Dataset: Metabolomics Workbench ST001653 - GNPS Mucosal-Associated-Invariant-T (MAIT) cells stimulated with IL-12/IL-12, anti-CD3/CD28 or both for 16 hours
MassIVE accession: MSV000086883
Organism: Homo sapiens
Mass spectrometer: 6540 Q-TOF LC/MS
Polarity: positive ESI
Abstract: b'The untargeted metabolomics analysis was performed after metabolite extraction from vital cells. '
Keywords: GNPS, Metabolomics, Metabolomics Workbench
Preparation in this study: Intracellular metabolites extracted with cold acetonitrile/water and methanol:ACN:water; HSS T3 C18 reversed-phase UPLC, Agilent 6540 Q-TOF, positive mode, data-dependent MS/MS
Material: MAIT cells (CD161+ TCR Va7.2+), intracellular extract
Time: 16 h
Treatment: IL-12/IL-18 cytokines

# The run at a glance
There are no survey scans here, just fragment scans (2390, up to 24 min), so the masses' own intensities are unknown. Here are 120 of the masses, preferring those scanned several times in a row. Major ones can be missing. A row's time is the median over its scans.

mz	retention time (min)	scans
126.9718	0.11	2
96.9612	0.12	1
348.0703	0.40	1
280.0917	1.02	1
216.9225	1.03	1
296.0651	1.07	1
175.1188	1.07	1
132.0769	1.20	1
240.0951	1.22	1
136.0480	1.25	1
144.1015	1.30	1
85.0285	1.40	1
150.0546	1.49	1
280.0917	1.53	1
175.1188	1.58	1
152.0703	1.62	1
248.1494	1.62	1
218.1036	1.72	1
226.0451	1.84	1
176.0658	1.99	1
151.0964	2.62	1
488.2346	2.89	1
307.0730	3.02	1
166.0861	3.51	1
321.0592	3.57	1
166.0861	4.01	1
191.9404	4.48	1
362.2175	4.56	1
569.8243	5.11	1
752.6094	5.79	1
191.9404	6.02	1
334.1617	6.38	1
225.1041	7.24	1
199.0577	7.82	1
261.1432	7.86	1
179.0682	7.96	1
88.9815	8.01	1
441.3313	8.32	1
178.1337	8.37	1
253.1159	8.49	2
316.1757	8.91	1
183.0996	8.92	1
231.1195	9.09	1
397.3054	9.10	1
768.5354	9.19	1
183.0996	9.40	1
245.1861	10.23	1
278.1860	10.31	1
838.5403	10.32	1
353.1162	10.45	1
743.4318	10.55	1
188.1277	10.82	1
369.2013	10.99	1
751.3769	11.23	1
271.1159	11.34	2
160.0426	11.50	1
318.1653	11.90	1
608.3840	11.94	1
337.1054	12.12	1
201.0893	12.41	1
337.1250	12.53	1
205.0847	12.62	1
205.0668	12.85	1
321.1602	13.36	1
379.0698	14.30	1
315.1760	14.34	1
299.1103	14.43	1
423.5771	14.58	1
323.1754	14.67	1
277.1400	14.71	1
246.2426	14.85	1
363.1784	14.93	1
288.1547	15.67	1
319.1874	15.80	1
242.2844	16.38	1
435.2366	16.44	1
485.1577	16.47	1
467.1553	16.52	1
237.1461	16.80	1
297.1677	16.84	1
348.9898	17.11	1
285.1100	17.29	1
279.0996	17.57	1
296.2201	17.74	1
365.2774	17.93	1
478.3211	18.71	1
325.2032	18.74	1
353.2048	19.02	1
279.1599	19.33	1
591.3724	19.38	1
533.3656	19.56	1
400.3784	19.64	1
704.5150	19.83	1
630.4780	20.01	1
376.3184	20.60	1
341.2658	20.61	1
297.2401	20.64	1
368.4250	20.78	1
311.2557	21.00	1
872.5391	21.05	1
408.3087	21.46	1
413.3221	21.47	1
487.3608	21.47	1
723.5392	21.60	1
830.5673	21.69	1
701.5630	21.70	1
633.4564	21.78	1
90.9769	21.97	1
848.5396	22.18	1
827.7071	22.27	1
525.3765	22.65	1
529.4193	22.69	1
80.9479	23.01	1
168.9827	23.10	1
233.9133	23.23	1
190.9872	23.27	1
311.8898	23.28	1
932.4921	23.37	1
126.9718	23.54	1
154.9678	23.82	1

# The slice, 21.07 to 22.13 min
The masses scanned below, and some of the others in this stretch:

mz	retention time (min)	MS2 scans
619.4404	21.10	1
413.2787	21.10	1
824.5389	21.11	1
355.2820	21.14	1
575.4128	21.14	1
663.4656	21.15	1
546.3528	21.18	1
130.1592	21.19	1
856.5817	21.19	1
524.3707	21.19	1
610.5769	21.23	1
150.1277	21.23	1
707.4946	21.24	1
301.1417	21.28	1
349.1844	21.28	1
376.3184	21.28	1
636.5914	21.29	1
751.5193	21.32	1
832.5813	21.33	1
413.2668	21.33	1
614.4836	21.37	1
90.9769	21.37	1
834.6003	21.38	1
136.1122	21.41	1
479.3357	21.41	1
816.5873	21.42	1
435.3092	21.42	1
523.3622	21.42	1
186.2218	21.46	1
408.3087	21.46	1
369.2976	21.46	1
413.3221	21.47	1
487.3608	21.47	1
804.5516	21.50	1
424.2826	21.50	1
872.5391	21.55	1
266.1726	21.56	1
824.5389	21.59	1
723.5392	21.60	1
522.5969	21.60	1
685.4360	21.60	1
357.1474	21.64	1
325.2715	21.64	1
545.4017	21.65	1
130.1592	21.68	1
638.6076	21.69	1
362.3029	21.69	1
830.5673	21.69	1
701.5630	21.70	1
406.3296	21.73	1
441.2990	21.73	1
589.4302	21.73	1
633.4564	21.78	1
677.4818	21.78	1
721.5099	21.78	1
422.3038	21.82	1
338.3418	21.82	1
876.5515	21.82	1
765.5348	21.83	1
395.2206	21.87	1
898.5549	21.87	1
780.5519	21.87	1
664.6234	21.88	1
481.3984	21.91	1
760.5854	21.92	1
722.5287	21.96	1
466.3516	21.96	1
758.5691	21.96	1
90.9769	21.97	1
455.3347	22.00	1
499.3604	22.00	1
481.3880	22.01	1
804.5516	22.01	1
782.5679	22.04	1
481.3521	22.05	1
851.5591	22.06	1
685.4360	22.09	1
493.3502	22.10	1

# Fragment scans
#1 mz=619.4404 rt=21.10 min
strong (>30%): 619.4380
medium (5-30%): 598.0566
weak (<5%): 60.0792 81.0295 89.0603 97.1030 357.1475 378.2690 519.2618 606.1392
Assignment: Best ion formula, uncertain: C31H64NaO10+. This ion alone may not settle the call.

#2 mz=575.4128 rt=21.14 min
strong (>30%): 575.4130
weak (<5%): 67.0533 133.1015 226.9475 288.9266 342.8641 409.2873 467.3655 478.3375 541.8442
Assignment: Ion formula C29H60NaO9+; adduct and structure open. This ion alone may not settle the call.

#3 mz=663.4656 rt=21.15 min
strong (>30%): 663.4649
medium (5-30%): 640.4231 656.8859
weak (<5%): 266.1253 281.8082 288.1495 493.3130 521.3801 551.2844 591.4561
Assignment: Best ion formula, uncertain: C33H68NaO11+. This ion alone may not settle the call.

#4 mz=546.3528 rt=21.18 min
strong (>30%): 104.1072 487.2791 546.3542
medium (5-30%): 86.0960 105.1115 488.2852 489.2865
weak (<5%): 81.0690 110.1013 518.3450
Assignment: C26H54NO7P, seen as [M+Na]+: LPC 18:0. (lysophosphatidylcholine).
Peak assignments: 86.0960: C5H12N+ | 104.1072: C5H14NO+ | 487.2791: C23H45NaO7P+ (C3H9N lost) | 546.3542: C26H54NNaO7P+ precursor

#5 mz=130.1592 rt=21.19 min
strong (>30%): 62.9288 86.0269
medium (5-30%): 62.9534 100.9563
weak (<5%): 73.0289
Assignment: Ion formula C8H20N+; adduct and structure open. Much of the strong signal is not assigned to this ion.

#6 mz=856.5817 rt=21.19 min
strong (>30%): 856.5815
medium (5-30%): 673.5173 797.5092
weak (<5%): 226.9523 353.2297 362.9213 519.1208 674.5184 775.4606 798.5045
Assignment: A weak lead: PC 40:6, C48H84NO8P, [M+Na]+. Estimated probability 0.62.
Peak assignments: 353.2297: C18H34NaO5+ | 797.5092: C45H75NaO8P+ (C3H9N lost) | 798.5045: C44H74NNaO8P+ (C4H10 lost) | 856.5815: C48H84NNaO8P+ precursor

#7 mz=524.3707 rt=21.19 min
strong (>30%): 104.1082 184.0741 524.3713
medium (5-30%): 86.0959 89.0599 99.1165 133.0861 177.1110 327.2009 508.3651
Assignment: Comes out with scan 4, and the two masses fit one molecule, C26H54NO7P, as [M+Na]+ there and [M+H]+ here. lysophosphatidylcholine; LPC 18:0; C26H54NO7P; [M+H]+.
Peak assignments: 86.0959: C5H12N+ | 99.1165: C7H15+ | 184.0741: C5H15NO4P+ | 524.3713: C26H55NO7P+ precursor

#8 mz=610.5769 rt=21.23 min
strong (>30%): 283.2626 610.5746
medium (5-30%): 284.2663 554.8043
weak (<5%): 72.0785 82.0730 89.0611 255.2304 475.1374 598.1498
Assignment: Ion formula C38H76NO4+; adduct and structure open. Estimated probability 0.91.
Peak assignments: 255.2304: C16H31O2+ | 283.2626: C18H35O2+ | 610.5746: C38H76NO4+ precursor

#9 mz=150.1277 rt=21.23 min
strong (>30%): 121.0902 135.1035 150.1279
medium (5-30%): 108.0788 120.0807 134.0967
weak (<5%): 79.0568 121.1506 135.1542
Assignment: Ion formula C10H16N+; adduct and structure open. Estimated probability 1.00.
Peak assignments: 120.0807: C8H10N+ (C2H6 lost) | 134.0967: C9H12N+ (CH4 lost) | 135.1035: C9H13N+• | 150.1279: C10H16N+ precursor

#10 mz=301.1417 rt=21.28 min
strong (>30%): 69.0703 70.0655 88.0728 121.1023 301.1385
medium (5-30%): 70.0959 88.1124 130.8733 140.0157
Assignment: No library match. No formula scored well. Low-mass fragments fit 88.1124 C5H14N+, 70.0655 C4H8N+, 69.0703 C5H9+. Possible markers: 70.0655 (proline immonium).

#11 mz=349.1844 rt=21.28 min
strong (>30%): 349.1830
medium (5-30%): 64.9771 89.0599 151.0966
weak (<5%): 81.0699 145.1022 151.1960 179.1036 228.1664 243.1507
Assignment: Best ion formula, uncertain: C16H29O8+. Estimated probability 0.66.
Peak assignments: 81.0699: C6H9+ | 89.0599: C4H9O2+ | 151.0966: C6H15O4+ | 349.1830: C16H29O8+ precursor

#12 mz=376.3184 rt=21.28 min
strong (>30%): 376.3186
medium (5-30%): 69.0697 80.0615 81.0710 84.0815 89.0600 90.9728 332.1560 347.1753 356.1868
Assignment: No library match. No formula scored well. Low-mass fragments fit 89.0600 C4H9O2+, 84.0815 C5H10N+, 69.0697 C5H9+. Possible markers: 89.0600 (polyethylene glycol unit), 84.0815 (lysine or pipecolate immonium).

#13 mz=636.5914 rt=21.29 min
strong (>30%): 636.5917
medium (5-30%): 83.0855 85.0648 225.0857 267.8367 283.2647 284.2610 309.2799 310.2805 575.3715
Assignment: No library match. No formula scored well. Low-mass fragments fit 85.0648 C5H9O+, 83.0855 C6H11+.

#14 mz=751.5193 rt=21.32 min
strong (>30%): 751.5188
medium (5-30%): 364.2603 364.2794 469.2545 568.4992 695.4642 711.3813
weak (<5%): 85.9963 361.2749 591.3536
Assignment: Best ion formula, uncertain: C37H76NaO13+. This ion alone may not settle the call.

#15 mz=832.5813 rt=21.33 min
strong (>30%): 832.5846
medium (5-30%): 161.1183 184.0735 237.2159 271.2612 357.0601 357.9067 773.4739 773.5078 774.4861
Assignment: Best ion formula, uncertain: C46H84NNaO8P+.

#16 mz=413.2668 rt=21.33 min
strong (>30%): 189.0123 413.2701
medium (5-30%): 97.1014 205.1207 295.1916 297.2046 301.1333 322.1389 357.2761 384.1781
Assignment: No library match. No formula scored well. Low-mass fragments fit 97.1014 C7H13+.

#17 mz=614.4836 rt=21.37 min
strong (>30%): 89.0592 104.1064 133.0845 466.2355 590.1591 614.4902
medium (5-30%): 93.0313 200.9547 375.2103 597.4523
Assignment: Best ion formula, uncertain: C31H68NO10+.

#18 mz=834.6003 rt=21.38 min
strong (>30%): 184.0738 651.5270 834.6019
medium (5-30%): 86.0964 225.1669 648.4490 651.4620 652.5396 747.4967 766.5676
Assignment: [M+H]+ of PC 40:6, C48H84NO8P (rule-based lipid annotation). Sum composition; the individual chains are not resolved.
Peak assignments: 86.0964: C5H12N+ | 184.0738: C5H15NO4P+ | 651.4620: C37H66NO6P+• | 747.4967: C43H72O8P+ (C5H13N lost) | 834.6019: C48H85NO8P+ precursor

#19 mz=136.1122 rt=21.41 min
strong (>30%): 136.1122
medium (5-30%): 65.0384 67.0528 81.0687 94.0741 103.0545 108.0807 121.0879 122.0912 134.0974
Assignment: Ion formula C9H14N+; adduct and structure open.

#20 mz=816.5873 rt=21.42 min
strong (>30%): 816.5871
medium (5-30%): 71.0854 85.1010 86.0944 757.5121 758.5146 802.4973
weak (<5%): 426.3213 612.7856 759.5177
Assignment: Likely formula C46H84NO7P ([M+Na]+, ion C46H84NNaO7P+).

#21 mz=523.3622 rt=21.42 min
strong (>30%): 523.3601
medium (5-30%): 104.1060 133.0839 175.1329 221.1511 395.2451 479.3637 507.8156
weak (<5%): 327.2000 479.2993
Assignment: Best ion formula, uncertain: C30H51O7+. A better scan would help confirm this.

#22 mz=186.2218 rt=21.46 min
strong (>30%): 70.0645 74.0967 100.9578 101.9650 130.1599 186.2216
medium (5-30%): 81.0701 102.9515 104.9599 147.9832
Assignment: Ion formula C12H28N+; adduct and structure open.

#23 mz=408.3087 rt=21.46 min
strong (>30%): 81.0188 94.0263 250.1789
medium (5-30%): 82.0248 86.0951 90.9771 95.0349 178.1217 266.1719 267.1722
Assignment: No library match. Ranked ion formulas (unconfirmed): C24H42NO4+, score 0.24. Low-mass fragments fit 95.0349 C3H3N4+.

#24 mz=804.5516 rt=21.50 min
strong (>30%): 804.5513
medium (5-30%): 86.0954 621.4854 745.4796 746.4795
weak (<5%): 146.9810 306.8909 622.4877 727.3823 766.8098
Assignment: Best ion formula, uncertain: C44H80NNaO8P+. Estimated probability 0.83. Likely class: Glycerophospholipids.
Peak assignments: 86.0954: C5H12N+ | 146.9810: C2H5NaO4P+ | 745.4796: C41H71NaO8P+ (C3H9N lost) | 804.5513: C44H80NNaO8P+ precursor

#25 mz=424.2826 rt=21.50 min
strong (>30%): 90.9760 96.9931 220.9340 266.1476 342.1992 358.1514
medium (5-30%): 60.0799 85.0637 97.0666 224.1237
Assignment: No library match. No formula scored well. Low-mass fragments fit 60.0799 C3H10N+.

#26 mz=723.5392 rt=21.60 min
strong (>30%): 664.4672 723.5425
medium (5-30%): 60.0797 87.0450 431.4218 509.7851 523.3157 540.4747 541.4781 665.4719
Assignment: Likely formula C39H77N2O6P ([M+Na]+, ion C39H77N2NaO6P+). Estimated probability 0.75. Likely class: Sphingolipids.
Peak assignments: 523.3157: C27H49NaO6P+ | 664.4672: C36H68NNaO6P+ (C3H9N lost) | 723.5425: C39H77N2NaO6P+ precursor

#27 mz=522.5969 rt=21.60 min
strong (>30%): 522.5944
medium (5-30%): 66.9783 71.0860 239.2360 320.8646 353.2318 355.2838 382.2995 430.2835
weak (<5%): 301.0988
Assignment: Best ion formula, uncertain: C36H76N+.

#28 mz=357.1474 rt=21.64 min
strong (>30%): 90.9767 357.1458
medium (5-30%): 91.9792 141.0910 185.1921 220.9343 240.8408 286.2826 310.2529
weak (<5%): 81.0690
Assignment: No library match. No formula scored well. Low-mass fragments fit 141.0910 C8H13O2+, 81.0690 C6H9+.

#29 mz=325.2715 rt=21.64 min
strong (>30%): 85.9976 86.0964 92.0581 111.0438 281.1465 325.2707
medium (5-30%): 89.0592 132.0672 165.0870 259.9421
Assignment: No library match. No formula scored well. Low-mass fragments fit 89.0592 C4H9O2+, 86.0964 C5H12N+. Possible markers: 89.0592 (polyethylene glycol unit), 86.0964 (leucine or isoleucine immonium).

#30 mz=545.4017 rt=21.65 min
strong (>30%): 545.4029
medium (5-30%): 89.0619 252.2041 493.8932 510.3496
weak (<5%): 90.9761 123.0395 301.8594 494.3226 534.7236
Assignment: Best ion formula, uncertain: C28H58NaO8+. This ion alone may not settle the call.

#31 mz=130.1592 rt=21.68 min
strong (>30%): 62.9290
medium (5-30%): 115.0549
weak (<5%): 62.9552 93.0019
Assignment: Ion formula C8H20N+; adduct and structure open. Much of the strong signal is not assigned to this ion.

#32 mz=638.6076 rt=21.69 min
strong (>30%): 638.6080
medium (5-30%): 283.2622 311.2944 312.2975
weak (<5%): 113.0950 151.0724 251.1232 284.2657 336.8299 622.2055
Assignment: Best ion formula, uncertain: C40H80NO4+. A better scan would help confirm this. Estimated probability 0.77.
Peak assignments: 283.2622: C18H35O2+ | 311.2944: C20H39O2+ | 638.6080: C40H80NO4+ precursor

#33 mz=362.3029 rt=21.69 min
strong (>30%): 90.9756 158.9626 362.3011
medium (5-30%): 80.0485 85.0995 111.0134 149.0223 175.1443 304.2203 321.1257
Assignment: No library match. No formula scored well. Low-mass fragments fit 80.0485 C5H6N+.

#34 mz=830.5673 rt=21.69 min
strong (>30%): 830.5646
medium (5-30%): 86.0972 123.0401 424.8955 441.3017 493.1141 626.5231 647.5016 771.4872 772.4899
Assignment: Likely formula C46H82NO8P ([M+Na]+, ion C46H82NNaO8P+). Estimated probability 0.75. Likely class: Glycerophospholipids.
Peak assignments: 86.0972: C5H12N+ | 772.4899: C42H72NNaO8P+ (C4H10 lost) | 830.5646: C46H82NNaO8P+ precursor

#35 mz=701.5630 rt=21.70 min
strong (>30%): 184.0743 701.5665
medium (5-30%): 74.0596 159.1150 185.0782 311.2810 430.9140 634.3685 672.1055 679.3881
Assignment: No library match. No formula scored well. Low-mass fragments fit 74.0596 C3H8NO+.

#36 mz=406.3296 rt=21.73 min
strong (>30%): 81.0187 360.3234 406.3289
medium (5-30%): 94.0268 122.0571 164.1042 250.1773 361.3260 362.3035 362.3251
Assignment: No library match. No formula scored well. Neutral losses: CH2O2 to 360.3234.

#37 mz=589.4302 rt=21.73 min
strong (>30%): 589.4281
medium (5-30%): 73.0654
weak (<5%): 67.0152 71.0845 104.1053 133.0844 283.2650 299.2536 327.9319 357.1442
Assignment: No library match. No formula scored well. Low-mass fragments fit 73.0654 C4H9O+, 71.0845 C5H11+.

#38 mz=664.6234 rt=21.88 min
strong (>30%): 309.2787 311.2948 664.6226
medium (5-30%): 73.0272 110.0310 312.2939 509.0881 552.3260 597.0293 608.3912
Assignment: Best ion formula, uncertain: C42H82NO4+.

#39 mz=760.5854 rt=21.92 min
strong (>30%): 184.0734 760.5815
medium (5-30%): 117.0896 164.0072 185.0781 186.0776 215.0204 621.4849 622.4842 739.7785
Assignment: Level 3: PC 34:1 | C42H82NO8P | [M+H]+.
Peak assignments: 184.0734: C5H15NO4P+ | 621.4849: C34H70O7P+ | 760.5815: C42H83NO8P+ precursor

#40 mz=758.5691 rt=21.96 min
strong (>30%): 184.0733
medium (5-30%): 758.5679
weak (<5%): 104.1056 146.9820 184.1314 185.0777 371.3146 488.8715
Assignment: Lipid PC 34:2 (C42H80NO8P, [M+H]+); chains and positions are not fixed. Estimated probability 0.93.
Peak assignments: 184.0733: C5H15NO4P+ | 758.5679: C42H81NO8P+ precursor

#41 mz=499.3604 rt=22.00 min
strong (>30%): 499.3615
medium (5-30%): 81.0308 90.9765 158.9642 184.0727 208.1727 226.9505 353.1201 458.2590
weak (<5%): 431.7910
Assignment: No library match. No formula scored well.

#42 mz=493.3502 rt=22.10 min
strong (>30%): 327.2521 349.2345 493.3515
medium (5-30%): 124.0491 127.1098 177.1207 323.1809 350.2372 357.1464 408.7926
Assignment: Best ion formula, uncertain: C27H50NaO6+.
Peak assignments: 323.1809: C16H28NaO5+ | 349.2345: C19H34NaO4+ | 493.3515: C27H50NaO6+ precursor

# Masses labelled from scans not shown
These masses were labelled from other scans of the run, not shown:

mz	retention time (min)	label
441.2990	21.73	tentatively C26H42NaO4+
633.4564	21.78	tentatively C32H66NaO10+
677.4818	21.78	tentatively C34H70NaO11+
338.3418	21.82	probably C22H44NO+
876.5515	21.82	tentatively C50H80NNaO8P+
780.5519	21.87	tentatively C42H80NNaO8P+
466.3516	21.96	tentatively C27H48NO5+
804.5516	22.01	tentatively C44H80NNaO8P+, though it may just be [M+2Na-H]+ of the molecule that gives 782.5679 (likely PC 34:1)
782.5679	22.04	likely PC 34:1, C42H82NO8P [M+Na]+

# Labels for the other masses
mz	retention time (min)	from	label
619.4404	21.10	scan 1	tentatively C31H64NaO10+
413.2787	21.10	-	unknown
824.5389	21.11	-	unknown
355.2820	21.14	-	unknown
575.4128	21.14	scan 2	probably C29H60NaO9+
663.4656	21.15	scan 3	tentatively C33H68NaO11+
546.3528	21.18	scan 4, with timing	probably [M+Na]+ of the molecule that gives 524.3707 (LPC 18:0)
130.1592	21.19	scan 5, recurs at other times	probably C8H20N+ (the spectrum may be mixed) (perhaps background, or a peak's tail)
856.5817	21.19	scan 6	tentatively PC 40:6, C48H84NO8P [M+Na]+
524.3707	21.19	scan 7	LPC 18:0, C26H54NO7P [M+H]+
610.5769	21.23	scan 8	C38H76NO4+
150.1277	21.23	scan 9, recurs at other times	C10H16N+ (perhaps background, or a peak's tail)
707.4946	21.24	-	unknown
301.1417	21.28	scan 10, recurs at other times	unknown (perhaps background, or a peak's tail)
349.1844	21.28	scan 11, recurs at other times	tentatively C16H29O8+ (perhaps background, or a peak's tail)
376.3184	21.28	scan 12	unknown
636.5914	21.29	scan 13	unknown
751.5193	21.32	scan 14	tentatively C37H76NaO13+
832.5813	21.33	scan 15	tentatively C46H84NNaO8P+
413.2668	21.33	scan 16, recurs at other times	unknown (perhaps background, or a peak's tail)
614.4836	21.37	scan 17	tentatively C31H68NO10+
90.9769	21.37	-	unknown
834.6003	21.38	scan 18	PC 40:6, C48H84NO8P [M+H]+
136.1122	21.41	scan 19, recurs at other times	probably C9H14N+ (perhaps background, or a peak's tail)
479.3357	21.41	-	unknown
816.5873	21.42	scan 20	probably C46H84NO7P [M+Na]+
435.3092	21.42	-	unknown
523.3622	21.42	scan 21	tentatively C30H51O7+
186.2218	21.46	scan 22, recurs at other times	probably C12H28N+ (perhaps background, or a peak's tail)
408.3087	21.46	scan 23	unknown
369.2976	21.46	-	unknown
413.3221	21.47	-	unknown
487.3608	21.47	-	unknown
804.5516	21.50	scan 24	tentatively C44H80NNaO8P+
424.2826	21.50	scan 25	unknown
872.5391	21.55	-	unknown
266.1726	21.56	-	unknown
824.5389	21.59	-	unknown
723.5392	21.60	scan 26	probably C39H77N2O6P [M+Na]+
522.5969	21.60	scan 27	tentatively C36H76N+
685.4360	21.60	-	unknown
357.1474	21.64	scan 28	unknown
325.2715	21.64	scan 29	unknown
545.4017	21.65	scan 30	tentatively C28H58NaO8+
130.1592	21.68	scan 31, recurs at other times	probably C8H20N+ (the spectrum may be mixed) (perhaps background, or a peak's tail)
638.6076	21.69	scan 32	tentatively C40H80NO4+
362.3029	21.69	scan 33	unknown
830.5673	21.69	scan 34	probably C46H82NO8P [M+Na]+
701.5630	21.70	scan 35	unknown
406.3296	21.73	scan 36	unknown
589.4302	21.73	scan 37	unknown
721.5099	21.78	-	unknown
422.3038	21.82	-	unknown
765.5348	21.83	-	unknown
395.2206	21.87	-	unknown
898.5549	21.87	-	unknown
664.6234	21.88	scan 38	tentatively C42H82NO4+
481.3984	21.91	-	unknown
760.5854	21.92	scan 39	PC 34:1, C42H82NO8P [M+H]+
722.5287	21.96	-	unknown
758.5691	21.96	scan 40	PC 34:2, C42H80NO8P [M+H]+
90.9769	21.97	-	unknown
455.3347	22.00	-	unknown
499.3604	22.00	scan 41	unknown
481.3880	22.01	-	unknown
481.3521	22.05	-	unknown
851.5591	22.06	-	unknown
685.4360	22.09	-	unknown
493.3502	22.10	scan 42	tentatively C27H50NaO6+

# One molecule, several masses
- At 21.19 min, 2 masses probably come from one molecule, LPC 18:0 (C26H54NO7P): 524.3707 [M+H]+ and 546.3528 [M+Na]+.